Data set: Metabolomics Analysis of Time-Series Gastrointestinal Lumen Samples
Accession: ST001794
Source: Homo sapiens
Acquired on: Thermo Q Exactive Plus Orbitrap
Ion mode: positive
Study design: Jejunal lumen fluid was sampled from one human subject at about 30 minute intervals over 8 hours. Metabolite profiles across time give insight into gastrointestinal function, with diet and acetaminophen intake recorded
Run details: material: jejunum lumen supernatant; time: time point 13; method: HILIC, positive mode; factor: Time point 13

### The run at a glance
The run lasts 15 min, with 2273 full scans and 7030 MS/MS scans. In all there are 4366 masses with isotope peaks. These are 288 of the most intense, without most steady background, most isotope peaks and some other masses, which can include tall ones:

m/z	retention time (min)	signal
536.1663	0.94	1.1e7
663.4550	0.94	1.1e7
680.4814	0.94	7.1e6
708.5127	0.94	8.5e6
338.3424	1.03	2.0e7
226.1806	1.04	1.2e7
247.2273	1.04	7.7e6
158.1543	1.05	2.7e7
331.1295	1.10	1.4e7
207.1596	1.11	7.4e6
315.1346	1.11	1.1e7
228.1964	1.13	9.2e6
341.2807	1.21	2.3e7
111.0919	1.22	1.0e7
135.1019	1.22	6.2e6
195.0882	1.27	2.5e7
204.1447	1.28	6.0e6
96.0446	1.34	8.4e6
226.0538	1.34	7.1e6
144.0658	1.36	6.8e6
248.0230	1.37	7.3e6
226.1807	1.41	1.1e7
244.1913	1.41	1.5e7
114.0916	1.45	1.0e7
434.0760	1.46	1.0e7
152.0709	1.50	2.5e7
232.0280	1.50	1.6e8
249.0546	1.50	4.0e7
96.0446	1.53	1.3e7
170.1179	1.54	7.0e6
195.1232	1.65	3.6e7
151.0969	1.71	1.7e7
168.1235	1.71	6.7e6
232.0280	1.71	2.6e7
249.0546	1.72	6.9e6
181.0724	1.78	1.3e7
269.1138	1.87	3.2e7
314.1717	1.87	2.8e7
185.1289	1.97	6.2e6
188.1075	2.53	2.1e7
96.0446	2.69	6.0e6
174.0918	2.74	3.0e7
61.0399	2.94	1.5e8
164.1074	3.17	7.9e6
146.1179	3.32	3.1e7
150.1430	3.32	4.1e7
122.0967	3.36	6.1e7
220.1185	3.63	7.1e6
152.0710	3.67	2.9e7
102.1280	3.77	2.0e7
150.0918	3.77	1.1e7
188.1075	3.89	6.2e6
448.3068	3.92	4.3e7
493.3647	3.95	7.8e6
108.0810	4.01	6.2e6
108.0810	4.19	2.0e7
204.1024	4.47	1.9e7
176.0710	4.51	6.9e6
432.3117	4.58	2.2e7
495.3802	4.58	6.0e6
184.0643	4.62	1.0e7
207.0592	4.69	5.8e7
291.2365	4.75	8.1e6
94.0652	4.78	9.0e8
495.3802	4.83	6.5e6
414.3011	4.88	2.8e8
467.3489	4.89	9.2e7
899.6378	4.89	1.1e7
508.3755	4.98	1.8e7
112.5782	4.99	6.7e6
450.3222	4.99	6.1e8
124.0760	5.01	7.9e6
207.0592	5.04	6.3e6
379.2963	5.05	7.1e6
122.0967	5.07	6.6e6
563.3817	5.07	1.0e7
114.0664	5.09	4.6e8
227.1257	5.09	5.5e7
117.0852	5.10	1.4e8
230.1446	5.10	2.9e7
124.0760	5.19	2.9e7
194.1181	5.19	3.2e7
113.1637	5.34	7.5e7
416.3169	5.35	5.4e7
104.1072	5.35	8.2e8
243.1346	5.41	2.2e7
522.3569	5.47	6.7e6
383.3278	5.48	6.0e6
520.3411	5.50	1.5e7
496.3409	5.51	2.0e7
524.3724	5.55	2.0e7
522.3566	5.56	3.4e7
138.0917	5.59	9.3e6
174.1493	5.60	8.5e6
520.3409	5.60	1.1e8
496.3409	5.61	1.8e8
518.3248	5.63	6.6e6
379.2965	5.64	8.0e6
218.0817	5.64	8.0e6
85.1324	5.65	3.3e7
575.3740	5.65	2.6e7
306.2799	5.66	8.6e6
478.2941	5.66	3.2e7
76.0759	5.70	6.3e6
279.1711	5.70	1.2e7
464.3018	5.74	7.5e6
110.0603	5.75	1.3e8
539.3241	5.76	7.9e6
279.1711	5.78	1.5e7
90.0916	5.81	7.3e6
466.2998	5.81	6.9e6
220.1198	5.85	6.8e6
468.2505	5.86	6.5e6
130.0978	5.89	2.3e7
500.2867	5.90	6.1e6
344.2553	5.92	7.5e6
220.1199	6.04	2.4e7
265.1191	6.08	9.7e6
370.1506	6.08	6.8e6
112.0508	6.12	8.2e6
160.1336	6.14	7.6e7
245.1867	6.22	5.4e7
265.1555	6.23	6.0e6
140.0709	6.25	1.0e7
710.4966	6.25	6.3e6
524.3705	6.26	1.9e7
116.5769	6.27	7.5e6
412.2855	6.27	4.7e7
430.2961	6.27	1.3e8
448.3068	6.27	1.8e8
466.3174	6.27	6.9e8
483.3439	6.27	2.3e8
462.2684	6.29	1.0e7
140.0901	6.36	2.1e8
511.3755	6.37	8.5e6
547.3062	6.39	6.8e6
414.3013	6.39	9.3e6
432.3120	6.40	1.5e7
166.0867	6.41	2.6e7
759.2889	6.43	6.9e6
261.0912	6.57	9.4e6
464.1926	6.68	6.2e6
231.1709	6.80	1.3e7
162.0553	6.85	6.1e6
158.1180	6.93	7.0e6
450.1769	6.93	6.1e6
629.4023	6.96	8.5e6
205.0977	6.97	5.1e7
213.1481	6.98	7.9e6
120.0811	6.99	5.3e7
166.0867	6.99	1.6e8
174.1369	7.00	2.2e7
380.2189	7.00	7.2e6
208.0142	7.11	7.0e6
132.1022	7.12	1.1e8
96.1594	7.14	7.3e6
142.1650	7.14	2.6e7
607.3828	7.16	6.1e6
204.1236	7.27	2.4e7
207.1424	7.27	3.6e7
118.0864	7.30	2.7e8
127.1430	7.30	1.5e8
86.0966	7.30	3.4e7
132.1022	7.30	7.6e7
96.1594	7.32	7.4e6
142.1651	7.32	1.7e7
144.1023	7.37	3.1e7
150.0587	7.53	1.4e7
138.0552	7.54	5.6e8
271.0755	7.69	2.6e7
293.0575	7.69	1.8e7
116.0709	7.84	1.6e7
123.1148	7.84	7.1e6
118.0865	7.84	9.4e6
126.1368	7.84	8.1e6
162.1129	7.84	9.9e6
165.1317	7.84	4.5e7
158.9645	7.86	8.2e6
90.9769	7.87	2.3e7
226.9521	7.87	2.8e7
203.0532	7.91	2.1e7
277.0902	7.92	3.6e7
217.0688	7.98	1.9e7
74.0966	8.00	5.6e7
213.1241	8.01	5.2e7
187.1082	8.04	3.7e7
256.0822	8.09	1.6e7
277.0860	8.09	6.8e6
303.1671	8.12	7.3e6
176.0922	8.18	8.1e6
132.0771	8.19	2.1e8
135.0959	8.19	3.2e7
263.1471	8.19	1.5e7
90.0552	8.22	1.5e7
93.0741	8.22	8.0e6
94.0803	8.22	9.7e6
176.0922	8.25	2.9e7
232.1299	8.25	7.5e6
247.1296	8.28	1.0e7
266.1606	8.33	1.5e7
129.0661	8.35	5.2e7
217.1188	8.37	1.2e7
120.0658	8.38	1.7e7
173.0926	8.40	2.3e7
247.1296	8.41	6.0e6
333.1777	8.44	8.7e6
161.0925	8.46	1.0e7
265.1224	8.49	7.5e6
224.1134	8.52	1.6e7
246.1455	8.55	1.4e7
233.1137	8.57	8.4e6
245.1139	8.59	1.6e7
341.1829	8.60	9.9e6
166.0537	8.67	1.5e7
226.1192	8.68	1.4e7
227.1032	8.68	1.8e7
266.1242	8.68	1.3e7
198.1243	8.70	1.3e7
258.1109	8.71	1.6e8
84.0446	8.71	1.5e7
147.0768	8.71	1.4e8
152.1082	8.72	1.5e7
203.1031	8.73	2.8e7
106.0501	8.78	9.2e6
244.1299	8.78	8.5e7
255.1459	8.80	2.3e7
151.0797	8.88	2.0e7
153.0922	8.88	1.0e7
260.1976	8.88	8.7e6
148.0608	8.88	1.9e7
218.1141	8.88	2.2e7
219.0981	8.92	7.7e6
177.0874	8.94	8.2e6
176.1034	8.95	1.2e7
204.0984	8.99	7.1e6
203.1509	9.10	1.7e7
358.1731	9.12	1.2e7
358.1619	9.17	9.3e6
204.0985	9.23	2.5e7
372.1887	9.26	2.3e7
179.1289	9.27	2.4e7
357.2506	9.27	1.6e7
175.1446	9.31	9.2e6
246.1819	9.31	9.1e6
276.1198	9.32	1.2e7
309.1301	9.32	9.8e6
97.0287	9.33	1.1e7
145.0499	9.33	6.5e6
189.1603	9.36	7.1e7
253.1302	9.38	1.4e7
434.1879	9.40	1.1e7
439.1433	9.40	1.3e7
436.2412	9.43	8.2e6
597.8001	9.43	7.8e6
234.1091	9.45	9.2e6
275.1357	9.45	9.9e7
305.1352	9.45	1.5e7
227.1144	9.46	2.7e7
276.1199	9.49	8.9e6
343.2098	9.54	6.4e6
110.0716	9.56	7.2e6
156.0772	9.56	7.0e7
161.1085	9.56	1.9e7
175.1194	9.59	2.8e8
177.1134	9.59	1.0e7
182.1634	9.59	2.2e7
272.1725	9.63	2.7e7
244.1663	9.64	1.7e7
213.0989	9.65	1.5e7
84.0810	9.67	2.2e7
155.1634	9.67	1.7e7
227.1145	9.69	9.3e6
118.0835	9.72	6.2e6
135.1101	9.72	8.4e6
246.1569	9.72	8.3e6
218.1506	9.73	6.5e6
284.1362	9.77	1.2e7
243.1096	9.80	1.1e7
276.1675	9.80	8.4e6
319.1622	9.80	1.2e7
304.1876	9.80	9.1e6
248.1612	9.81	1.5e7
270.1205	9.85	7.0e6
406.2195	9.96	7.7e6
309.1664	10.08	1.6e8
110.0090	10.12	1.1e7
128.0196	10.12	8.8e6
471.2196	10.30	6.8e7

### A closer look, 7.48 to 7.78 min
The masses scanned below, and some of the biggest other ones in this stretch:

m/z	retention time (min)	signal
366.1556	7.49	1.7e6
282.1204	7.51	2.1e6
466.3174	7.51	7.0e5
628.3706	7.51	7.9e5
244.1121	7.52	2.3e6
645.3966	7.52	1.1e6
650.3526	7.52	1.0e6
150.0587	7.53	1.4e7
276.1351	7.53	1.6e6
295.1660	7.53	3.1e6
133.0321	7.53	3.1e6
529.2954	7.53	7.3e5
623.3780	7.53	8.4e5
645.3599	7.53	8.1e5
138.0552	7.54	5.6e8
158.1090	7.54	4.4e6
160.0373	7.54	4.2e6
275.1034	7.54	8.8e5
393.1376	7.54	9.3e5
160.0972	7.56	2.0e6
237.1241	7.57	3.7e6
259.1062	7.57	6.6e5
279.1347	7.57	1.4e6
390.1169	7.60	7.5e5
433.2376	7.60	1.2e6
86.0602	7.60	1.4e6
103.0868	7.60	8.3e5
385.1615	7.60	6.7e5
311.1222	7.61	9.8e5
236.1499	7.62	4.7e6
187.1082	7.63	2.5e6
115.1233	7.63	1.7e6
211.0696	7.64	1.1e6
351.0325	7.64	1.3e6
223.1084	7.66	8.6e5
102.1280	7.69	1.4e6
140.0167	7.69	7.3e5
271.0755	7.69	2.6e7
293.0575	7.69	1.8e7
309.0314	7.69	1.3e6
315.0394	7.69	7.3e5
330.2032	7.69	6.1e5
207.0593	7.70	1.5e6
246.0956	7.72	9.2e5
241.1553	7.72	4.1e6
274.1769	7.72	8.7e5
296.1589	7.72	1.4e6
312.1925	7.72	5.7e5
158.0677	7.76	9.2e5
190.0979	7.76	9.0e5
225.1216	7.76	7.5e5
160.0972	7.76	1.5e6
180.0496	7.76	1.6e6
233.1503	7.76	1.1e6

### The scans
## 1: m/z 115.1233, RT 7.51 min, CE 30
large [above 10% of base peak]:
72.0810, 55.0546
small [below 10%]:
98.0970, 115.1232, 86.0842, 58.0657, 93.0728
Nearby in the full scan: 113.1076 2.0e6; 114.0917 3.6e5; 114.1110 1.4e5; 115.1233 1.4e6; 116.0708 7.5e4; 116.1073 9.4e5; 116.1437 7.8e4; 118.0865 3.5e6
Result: Likely formula C6H14N2 ([M+H]+, ion C6H15N2+).
Chance of each structure for C6H14N2 [M+H]+: 2,4,5-trimethylimidazolidine, CC1NC(C)C(C)N1 0.04; 2-methyl-1,3-diazepane, CC1NCCCCN1 0.04; N'-ethenylbutane-1,4-diamine, C=CNCCCCN 0.04; 2-(aziridin-1-yl)-2-methylpropan-1-amine, CC(C)(CN)N1CC1 0.03; not listed 0.85
Peaks: 115.1232: precursor; 98.0970: C6H12N+ (NH3 lost); 72.0810: C4H10N+ (C2H5N lost); 55.0546: C4H7+ (C2H8N2 lost)

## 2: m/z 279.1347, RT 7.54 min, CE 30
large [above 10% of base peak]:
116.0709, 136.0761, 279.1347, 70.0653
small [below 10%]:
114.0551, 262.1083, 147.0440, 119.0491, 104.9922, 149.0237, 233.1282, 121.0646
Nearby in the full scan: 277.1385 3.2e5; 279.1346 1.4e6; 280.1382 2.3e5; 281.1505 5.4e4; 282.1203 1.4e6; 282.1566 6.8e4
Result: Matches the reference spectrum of tyrosyl-proline. Formula C14H18N2O4, ion [M+H]+, structure NC(Cc1ccc(O)cc1)C(=O)N1CCCC1C(=O)O. Isomers are not excluded.
Peaks: 279.1347: precursor; 262.1083: C14H16NO4+ (NH3 lost); 147.0440: C9H7O2+ (C5H12N2O2 lost); 136.0761: C8H10NO+ tyrosine immonium; 121.0646: C8H9O+ (C6H10N2O3 lost); 119.0491: C8H7O+ (C6H12N2O3 lost); 116.0709: C5H10NO2+ (C9H9NO2 lost); 114.0551: C5H8NO2+ (C9H11NO2 lost); 70.0653: C4H8N+ pyrrolinium (proline/pyrrolidine immonium)

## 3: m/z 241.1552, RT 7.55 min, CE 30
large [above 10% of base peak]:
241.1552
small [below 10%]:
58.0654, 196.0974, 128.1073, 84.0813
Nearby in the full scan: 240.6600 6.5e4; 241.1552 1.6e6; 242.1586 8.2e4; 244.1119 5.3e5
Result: Ion formula C12H21N2O3+; adduct and structure open. Likely class: Carboxylic acids and derivatives.
Peaks: 241.1552: precursor; 196.0974: C10H14NO3+ (C2H7N lost); 128.1073: C7H14NO+ (C5H7NO2 lost); 84.0813: C5H10N+ (C7H11NO3 lost); 58.0654: C3H8N+ (C9H13NO3 lost)

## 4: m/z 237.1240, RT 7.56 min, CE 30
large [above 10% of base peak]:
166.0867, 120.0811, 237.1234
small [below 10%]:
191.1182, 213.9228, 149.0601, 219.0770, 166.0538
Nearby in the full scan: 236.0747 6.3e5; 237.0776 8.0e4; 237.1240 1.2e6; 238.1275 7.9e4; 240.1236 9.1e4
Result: Likely formula C12H16N2O3 ([M+H]+, ion C12H17N2O3+). Likely class: Carboxylic acids and derivatives.
Chance of each structure for C12H16N2O3 [M+H]+: Ala-phe, CC(N)C(=O)NC(Cc1ccccc1)C(=O)O 0.31; not listed 0.69
Peaks: 237.1234: precursor; 191.1182: C11H15N2O+ (CH2O2 lost); 166.0867: C9H12NO2+ (C3H5NO lost); 120.0811: C8H10N+ (C4H7NO3 lost)

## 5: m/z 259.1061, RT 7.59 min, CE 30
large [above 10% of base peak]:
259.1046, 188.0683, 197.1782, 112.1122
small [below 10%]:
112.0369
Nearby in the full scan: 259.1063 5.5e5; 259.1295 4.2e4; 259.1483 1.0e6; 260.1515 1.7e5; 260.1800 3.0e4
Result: Appears at about the same time as scan 4, and the two masses fit one molecule, C12H16N2O3, as [M+H]+ there and [M+Na]+ here. That would make the ion C12H16N2NaO3+.
Peaks: 259.1046: precursor; 188.0683: C9H11NNaO2+ (C3H5NO lost); 112.1122: C7H14N+ (C5H2NNaO3 lost); 112.0369: C3H7NNaO2+ (C9H9NO lost)

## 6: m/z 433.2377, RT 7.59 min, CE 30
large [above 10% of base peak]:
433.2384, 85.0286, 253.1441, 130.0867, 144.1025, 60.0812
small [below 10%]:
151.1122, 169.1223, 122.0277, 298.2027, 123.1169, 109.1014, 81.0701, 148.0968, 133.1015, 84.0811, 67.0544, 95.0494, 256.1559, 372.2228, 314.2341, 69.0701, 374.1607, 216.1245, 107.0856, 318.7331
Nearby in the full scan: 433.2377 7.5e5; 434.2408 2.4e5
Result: Likely formula C20H36N2O6S ([M+H]+, ion C20H37N2O6S+).
Chance of each structure for C20H36N2O6S [M+H]+: CCCCCC=CC(CC(=O)OC(CC(=O)[O-])C[N+](C)(C)C)SCC(N)C(=O)O (in silico) 0.14; CCCCCC=CC(CC(=O)OC(CCC(=O)[O-])[N+](C)(C)C)SCC(N)C(=O)O (in silico) 0.03; not listed 0.83
Peaks: 433.2384: precursor; 298.2027: C16H28NO4+ (C4H9NO2S lost); 253.1441: C14H21O4+ (C6H16N2O2S lost); 169.1223: C10H17O2+; 151.1122: C10H15O+; 148.0968: C6H14NO3+; 144.1025: C7H14NO2+; 130.0867: C6H12NO2+; 123.1169: C9H15+; 122.0277: C3H8NO2S+; 109.1014: C8H13+; 85.0286: C4H5O2+; 81.0701: C6H9+; 60.0812: C3H10N+

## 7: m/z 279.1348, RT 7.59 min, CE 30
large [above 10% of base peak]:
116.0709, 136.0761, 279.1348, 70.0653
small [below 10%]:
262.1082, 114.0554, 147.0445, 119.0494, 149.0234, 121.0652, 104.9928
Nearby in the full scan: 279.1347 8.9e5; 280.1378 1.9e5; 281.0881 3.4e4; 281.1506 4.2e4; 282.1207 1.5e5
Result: Neutral formula C14H18N2O4 ([M+H]+); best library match tyrosyl-proline, SMILES C1(C(=O)O)CCCN1C(=O)C(N)Cc1ccc(O)cc1. Stereochemistry is not determined.
Peaks: 279.1348: precursor; 262.1082: C14H16NO4+ (NH3 lost); 147.0445: C9H7O2+ (C5H12N2O2 lost); 136.0761: C8H10NO+ tyrosine immonium; 121.0652: C8H9O+ (C6H10N2O3 lost); 119.0494: C8H7O+ (C6H12N2O3 lost); 116.0709: C5H10NO2+ (C9H9NO2 lost); 114.0554: C5H8NO2+ (C9H11NO2 lost); 70.0653: C4H8N+ pyrrolinium (proline/pyrrolidine immonium)

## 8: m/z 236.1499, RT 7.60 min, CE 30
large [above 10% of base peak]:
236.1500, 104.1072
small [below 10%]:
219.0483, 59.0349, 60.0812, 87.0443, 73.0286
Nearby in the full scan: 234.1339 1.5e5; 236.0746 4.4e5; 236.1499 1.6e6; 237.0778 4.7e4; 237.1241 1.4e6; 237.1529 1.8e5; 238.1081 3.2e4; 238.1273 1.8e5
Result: Best ion formula, uncertain: C10H22NO5+.
Peaks: 236.1500: precursor; 104.1072: C5H14NO+ (C5H8O4 lost)

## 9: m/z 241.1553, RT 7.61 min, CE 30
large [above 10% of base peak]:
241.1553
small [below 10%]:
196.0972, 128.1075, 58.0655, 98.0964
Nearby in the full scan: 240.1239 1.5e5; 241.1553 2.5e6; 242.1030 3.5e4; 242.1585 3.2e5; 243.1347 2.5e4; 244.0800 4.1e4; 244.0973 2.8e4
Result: Ion formula C12H21N2O3+; adduct and structure open.
Peaks: 241.1553: precursor; 196.0972: C10H14NO3+ (C2H7N lost); 128.1075: C7H14NO+ (C5H7NO2 lost); 98.0964: C6H12N+ (C6H9NO3 lost); 58.0655: C3H8N+ (C9H13NO3 lost)

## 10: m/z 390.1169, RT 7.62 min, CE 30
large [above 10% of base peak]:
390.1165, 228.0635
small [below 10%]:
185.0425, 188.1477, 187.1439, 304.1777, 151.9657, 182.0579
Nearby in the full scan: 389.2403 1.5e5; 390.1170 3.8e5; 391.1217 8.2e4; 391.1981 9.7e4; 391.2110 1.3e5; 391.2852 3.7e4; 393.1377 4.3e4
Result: Likely formula C17H21NO8 ([M+Na]+, ion C17H21NNaO8+).
Chance of each structure for C17H21NO8 [M+Na]+: O=C(O)C(Cc1c[nH]c2ccccc12)OC1OC(CO)C(O)C(O)C1O (in silico) 0.17; not listed 0.83
Peaks: 390.1165: precursor; 228.0635: C11H11NNaO3+ (C6H10O5 lost); 185.0425: C6H10NaO5+

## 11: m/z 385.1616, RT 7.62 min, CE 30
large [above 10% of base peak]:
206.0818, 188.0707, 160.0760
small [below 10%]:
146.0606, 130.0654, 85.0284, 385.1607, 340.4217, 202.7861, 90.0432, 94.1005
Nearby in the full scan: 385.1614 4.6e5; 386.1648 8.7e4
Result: Elutes with scan 10, and together they fit one molecule, C17H21NO8, as [M+Na]+ there and [M+NH4]+ here. So this ion is probably C17H25N2O8+.
Chance of each structure for C17H21NO8 [M+NH4]+: O=C(O)C(Cc1c[nH]c2ccccc12)OC1OC(CO)C(O)C(O)C1O (in silico) 0.12; not listed 0.88
Peaks: 385.1607: precursor; 206.0818: C11H12NO3+ (C6H13NO5 lost); 188.0707: C11H10NO2+ (C6H15NO6 lost); 160.0760: C10H10NO+; 146.0606: C9H8NO+

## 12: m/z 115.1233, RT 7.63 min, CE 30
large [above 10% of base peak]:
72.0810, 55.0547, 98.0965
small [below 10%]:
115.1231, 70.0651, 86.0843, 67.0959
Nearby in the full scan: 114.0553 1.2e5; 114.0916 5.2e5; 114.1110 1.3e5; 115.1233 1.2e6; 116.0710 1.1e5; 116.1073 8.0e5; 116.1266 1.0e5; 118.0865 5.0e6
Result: Likely formula C6H14N2 ([M+H]+, ion C6H15N2+).
Chance of each structure for C6H14N2 [M+H]+: 2,4,5-trimethylimidazolidine, CC1NC(C)C(C)N1 0.04; 2-methyl-1,3-diazepane, CC1NCCCCN1 0.04; N'-ethenylbutane-1,4-diamine, C=CNCCCCN 0.04; 2-(aziridin-1-yl)-2-methylpropan-1-amine, CC(C)(CN)N1CC1 0.03; not listed 0.85
Peaks: 115.1231: precursor; 98.0965: C6H12N+ (NH3 lost); 72.0810: C4H10N+ (C2H5N lost); 55.0547: C4H7+ (C2H8N2 lost)

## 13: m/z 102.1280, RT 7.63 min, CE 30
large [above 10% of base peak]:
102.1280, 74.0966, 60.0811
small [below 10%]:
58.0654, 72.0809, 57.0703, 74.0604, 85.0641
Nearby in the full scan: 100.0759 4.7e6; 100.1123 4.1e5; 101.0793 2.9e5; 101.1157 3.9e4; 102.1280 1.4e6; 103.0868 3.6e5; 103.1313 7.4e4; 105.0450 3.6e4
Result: Ion formula C6H16N+; adduct and structure open.
Peaks: 102.1280: precursor; 74.0966: C4H12N+ (C2H4 lost); 72.0809: C4H10N+ (C2H6 lost); 60.0811: C3H10N+ (C3H6 lost); 58.0654: C3H8N+ (C3H8 lost); 57.0703: C4H9+ (C2H7N lost)

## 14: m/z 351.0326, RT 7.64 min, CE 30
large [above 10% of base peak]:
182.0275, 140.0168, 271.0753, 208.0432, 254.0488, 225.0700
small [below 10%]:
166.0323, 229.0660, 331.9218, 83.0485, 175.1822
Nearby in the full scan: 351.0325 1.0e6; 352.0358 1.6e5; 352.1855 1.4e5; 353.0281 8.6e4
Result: Likely formula C11H14N2O7S2 ([M+H]+, ion C11H15N2O7S2+).
Chance of each structure for C11H14N2O7S2 [M+H]+: CC(=O)Nc1ccc(OS(=O)(=O)O)c(SCC(N)C(=O)O)c1 (in silico) 0.20; not listed 0.80
Peaks: 271.0753: C11H15N2O4S+ (SO3 lost); 254.0488: C11H12NO4S+ (H3NO3S lost); 225.0700: C10H13N2O2S+ (CH2O5S lost); 208.0432: C10H10NO2S+ (CH5NO5S lost); 182.0275: C8H8NO2S+ (C3H7NO5S lost); 140.0168: C6H6NOS+

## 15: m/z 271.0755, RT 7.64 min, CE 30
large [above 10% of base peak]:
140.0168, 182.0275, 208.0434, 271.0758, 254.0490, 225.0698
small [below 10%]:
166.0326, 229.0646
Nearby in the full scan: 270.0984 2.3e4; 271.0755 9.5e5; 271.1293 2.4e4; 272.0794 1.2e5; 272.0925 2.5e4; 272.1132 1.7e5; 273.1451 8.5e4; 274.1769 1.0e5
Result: Ion formula C11H15N2O4S+; adduct and structure open.
Peaks: 271.0758: precursor; 254.0490: C11H12NO4S+ (NH3 lost); 225.0698: C10H13N2O2S+ (CH2O2 lost); 208.0434: C10H10NO2S+ (CH5NO2 lost); 182.0275: C8H8NO2S+ (C3H7NO2 lost); 166.0326: C8H8NOS+ (C3H7NO3 lost); 140.0168: C6H6NOS+ (C5H9NO3 lost)

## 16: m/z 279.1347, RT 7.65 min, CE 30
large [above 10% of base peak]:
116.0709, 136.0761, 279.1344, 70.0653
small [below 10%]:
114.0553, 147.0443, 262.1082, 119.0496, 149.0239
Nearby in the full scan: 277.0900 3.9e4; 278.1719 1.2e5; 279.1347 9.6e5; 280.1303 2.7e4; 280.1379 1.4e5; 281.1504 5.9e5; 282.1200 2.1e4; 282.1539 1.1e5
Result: C14H18N2O4, seen as [M+H]+. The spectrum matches tyrosyl-proline, NC(Cc1ccc(O)cc1)C(=O)N1CCCC1C(=O)O (MSI level 2). A positional isomer or stereoisomer could give the same spectrum.
Peaks: 279.1344: precursor; 262.1082: C14H16NO4+ (NH3 lost); 147.0443: C9H7O2+ (C5H12N2O2 lost); 136.0761: C8H10NO+ tyrosine immonium; 119.0496: C8H7O+ (C6H12N2O3 lost); 116.0709: C5H10NO2+ (C9H9NO2 lost); 114.0553: C5H8NO2+ (C9H11NO2 lost); 70.0653: C4H8N+ pyrrolinium (proline/pyrrolidine immonium)

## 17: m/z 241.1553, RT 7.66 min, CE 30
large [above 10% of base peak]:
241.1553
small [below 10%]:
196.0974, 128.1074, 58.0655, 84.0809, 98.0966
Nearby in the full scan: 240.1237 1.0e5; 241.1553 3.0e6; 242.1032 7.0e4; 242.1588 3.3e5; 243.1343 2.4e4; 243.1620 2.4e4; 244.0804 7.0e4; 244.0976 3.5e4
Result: Likely formula C12H20N2O3 ([M+H]+, ion C12H21N2O3+).
Peaks: 241.1553: precursor; 196.0974: C10H14NO3+ (C2H7N lost); 128.1074: C7H14NO+ (C5H7NO2 lost); 98.0966: C6H12N+ (C6H9NO3 lost); 84.0809: C5H10N+ (C7H11NO3 lost); 58.0655: C3H8N+ (C9H13NO3 lost)

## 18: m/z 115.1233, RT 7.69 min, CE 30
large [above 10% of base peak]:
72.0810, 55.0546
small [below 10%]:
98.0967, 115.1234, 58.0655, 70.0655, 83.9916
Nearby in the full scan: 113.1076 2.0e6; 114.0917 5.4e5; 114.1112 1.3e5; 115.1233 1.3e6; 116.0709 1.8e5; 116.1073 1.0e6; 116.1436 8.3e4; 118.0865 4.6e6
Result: Likely formula C6H14N2 ([M+H]+, ion C6H15N2+).
Chance of each structure for C6H14N2 [M+H]+: 2,4,5-trimethylimidazolidine, CC1NC(C)C(C)N1 0.04; 2-methyl-1,3-diazepane, CC1NCCCCN1 0.04; N'-ethenylbutane-1,4-diamine, C=CNCCCCN 0.04; 2-(aziridin-1-yl)-2-methylpropan-1-amine, CC(C)(CN)N1CC1 0.03; not listed 0.85
Peaks: 115.1234: precursor; 98.0967: C6H12N+ (NH3 lost); 72.0810: C4H10N+ (C2H5N lost); 55.0546: C4H7+ (C2H8N2 lost)

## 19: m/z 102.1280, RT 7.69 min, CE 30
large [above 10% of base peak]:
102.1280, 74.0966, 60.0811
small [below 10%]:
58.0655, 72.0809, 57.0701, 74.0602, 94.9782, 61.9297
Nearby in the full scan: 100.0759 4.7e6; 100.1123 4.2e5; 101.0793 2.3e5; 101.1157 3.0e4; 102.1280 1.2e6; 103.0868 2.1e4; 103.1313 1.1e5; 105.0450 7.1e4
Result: Ion formula C6H16N+; adduct and structure open.
Peaks: 102.1280: precursor; 74.0966: C4H12N+ (C2H4 lost); 72.0809: C4H10N+ (C2H6 lost); 60.0811: C3H10N+ (C3H6 lost); 58.0655: C3H8N+ (C3H8 lost); 57.0701: C4H9+ (C2H7N lost)

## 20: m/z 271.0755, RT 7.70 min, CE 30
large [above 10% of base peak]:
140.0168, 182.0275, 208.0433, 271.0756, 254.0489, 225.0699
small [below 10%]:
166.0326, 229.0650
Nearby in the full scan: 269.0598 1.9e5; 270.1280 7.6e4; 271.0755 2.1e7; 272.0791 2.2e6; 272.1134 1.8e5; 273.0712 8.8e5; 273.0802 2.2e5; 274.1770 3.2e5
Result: Ion formula C11H15N2O4S+; adduct and structure open.
Peaks: 271.0756: precursor; 254.0489: C11H12NO4S+ (NH3 lost); 225.0699: C10H13N2O2S+ (CH2O2 lost); 208.0433: C10H10NO2S+ (CH5NO2 lost); 182.0275: C8H8NO2S+ (C3H7NO2 lost); 166.0326: C8H8NOS+ (C3H7NO3 lost); 140.0168: C6H6NOS+ (C5H9NO3 lost)

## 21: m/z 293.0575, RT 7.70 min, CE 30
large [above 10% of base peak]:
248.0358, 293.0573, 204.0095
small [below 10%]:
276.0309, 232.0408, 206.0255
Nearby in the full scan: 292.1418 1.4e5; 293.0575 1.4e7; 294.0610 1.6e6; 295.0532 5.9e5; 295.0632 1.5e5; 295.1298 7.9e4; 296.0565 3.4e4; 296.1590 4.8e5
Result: Appears at about the same time as scan 15, and together they fit one molecule, C11H14N2O4S, as [M+H]+ there and [M+Na]+ here. Likely 3-(Cystein-S-yl)paracetamol, CC(=O)Nc1ccc(O)c(SCC(N)C(=O)O)c1 (C11H14N2O4S, [M+Na]+).
Chance of each structure for C11H14N2O4S [M+Na]+: 3-(Cystein-S-yl)paracetamol, CC(=O)Nc1ccc(O)c(SCC(N)C(=O)O)c1 0.75; not listed 0.25
Peaks: 293.0573: precursor; 276.0309: C11H11NNaO4S+ (NH3 lost); 248.0358: C10H11NNaO3S+ (CH3NO lost); 204.0095: C8H7NNaO2S+ (C3H7NO2 lost)

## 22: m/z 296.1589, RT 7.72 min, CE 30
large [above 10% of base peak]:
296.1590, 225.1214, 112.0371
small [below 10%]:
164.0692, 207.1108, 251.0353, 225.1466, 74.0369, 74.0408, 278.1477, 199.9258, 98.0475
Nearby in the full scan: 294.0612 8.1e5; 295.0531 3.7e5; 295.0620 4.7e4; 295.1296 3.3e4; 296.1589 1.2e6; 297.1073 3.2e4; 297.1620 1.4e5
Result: Likely formula C12H23N3O4 ([M+Na]+, ion C12H23N3NaO4+).
Chance of each structure for C12H23N3O4 [M+Na]+: Ala-Leu-Ala, CC(C)CC(NC(=O)C(C)N)C(=O)NC(C)C(=O)O 0.24; Ala-Ile-Ala, CCC(C)C(NC(=O)C(C)N)C(=O)NC(C)C(=O)O 0.04; not listed 0.72
Peaks: 296.1590: precursor; 225.1214: C9H18N2NaO3+ (C3H5NO lost); 207.1108: C9H16N2NaO2+ (C3H7NO2 lost); 164.0692: C7H11NNaO2+ (C5H12N2O2 lost); 112.0371: C3H7NNaO2+ (C9H16N2O2 lost)

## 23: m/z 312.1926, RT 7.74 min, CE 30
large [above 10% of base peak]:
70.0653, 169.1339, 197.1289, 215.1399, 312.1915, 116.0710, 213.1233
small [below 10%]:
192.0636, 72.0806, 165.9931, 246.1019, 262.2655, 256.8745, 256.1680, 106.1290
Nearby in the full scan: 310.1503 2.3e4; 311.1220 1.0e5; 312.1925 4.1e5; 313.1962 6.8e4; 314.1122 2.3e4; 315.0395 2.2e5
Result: Level 3: C15H25N3O4 | [M+H]+ | Val-pro-pro or isomer | C(N)(C(=O)N1CCCC1C(=O)N1CCCC1C(=O)O)C(C)C.
Peaks: 312.1915: precursor; 213.1233: C10H17N2O3+ (C5H9NO lost); 197.1289: C10H17N2O2+ (C5H9NO2 lost); 169.1339: C9H17N2O+ (C6H9NO3 lost); 116.0710: C5H10NO2+ (C10H16N2O2 lost); 72.0806: C4H10N+; 70.0653: C4H8N+

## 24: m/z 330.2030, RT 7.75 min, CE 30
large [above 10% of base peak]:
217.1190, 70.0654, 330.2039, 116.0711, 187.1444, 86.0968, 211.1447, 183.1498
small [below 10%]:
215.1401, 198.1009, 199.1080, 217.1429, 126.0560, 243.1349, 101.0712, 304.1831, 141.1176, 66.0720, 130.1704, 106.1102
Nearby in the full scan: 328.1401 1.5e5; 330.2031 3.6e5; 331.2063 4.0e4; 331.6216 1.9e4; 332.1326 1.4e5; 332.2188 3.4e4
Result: [M+H]+ of C15H27N3O5; a weak lead is Ile-Pro-Thr, CCC(C)C(N)C(=O)N1CCCC1C(=O)NC(C(=O)O)C(C)O or something close to it.
Peaks: 330.2039: precursor; 217.1190: C9H17N2O4+ (C6H11NO lost); 215.1401: C10H19N2O3+ (C5H9NO2 lost); 211.1447: C11H19N2O2+ (C4H9NO3 lost); 187.1444: C9H19N2O2+ (C6H9NO3 lost); 183.1498: C10H19N2O+ (C5H9NO4 lost); 116.0711: C5H10NO2+; 86.0968: C5H12N+; 70.0654: C4H8N+

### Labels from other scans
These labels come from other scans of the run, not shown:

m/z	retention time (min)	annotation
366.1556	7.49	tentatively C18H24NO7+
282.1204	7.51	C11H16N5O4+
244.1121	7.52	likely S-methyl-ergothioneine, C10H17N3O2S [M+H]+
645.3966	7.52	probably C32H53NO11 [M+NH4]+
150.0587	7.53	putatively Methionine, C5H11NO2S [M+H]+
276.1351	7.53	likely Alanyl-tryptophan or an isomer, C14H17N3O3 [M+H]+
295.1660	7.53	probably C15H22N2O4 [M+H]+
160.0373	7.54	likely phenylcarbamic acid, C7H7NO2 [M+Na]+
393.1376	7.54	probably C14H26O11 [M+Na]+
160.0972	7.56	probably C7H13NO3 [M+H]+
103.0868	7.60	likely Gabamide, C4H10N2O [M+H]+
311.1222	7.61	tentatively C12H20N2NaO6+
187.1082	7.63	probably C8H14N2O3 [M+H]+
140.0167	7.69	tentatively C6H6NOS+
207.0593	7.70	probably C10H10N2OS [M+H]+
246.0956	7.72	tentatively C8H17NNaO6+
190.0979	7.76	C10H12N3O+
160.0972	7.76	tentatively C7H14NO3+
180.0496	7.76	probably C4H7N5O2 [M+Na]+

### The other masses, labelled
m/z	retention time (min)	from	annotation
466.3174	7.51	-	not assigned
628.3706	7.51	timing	probably [M+H]+ of the molecule that gives 645.3966 (C32H53NO11)
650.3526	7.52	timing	probably [M+Na]+ of the molecule that gives 645.3966 (C32H53NO11)
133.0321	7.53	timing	probably [M+H-NH3]+ of the molecule that gives 150.0587 (putatively Methionine)
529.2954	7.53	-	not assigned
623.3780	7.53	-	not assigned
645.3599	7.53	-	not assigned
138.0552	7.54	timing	probably [M+H]+ of the molecule that gives 160.0373 (likely phenylcarbamic acid)
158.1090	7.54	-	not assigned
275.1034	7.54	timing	probably [2M+H]+ of the molecule that gives 160.0373 (likely phenylcarbamic acid)
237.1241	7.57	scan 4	probably C12H16N2O3 [M+H]+
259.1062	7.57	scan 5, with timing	probably [M+Na]+ of the molecule that gives 237.1241 (C12H16N2O3)
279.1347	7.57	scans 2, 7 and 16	putatively tyrosyl-proline, C14H18N2O4 [M+H]+
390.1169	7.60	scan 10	probably C17H21NO8 [M+Na]+
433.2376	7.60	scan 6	probably C20H36N2O6S [M+H]+
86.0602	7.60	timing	probably [M+H-NH3]+ of the molecule that gives 103.0868 (likely Gabamide)
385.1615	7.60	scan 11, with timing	probably [M+NH4]+ of the molecule that gives 390.1169 (C17H21NO8)
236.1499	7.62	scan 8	tentatively C10H22NO5+
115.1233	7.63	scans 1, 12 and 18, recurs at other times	probably C6H14N2 [M+H]+ (perhaps background, or a peak's tail)
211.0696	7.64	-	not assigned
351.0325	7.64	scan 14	probably C11H14N2O7S2 [M+H]+
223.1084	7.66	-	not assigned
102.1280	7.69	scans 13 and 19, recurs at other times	C6H16N+ (perhaps background, or a peak's tail)
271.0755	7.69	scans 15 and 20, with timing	probably [M+H]+ of the molecule that gives 293.0575 (likely 3-(Cystein-S-yl)paracetamol)
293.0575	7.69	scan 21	likely 3-(Cystein-S-yl)paracetamol, C11H14N2O4S [M+Na]+
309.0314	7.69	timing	probably [M+K]+ of the molecule that gives 293.0575 (likely 3-(Cystein-S-yl)paracetamol)
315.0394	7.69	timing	probably [M+2Na-H]+ of the molecule that gives 293.0575 (likely 3-(Cystein-S-yl)paracetamol)
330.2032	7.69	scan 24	tentatively Ile-Pro-Thr or an isomer, C15H27N3O5 [M+H]+
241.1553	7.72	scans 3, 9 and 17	probably C12H20N2O3 [M+H]+
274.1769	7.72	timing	probably [M+H]+ of the molecule that gives 296.1589 (C12H23N3O4)
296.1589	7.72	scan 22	probably C12H23N3O4 [M+Na]+
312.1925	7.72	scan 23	tentatively Val-pro-pro or an isomer, C15H25N3O4 [M+H]+
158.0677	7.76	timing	probably [M+H]+ of the molecule that gives 180.0496 (C4H7N5O2)
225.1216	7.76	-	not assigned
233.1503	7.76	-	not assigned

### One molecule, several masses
- At 7.52 min, 3 masses probably come from one molecule, C32H53NO11: 645.3966 [M+NH4]+, 628.3706 [M+H]+ and 650.3526 [M+Na]+.
- At 7.53 min, 2 masses probably come from one molecule, putatively Methionine (C5H11NO2S): 150.0587 [M+H]+ and 133.0321 [M+H-NH3]+.
- At 7.54 min, 3 masses probably come from one molecule, likely phenylcarbamic acid (C7H7NO2): 160.0373 [M+Na]+, 138.0552 [M+H]+ and 275.1034 [2M+H]+.
- At 7.57 min, 2 masses probably come from one molecule, C12H16N2O3: 237.1241 [M+H]+ and 259.1062 [M+Na]+.
- At 7.60 min, 2 masses probably come from one molecule, C17H21NO8: 390.1169 [M+Na]+ and 385.1615 [M+NH4]+.
- At 7.60 min, 2 masses probably come from one molecule, likely Gabamide (C4H10N2O): 103.0868 [M+H]+ and 86.0602 [M+H-NH3]+.
- At 7.69 min, 4 masses probably come from one molecule, likely 3-(Cystein-S-yl)paracetamol (C11H14N2O4S): 293.0575 [M+Na]+, 271.0755 [M+H]+, 309.0314 [M+K]+ and 315.0394 [M+2Na-H]+.
- At 7.72 min, 2 masses probably come from one molecule, C12H23N3O4: 296.1589 [M+Na]+ and 274.1769 [M+H]+.
- At 7.76 min, 2 masses probably come from one molecule, C4H7N5O2: 180.0496 [M+Na]+ and 158.0677 [M+H]+.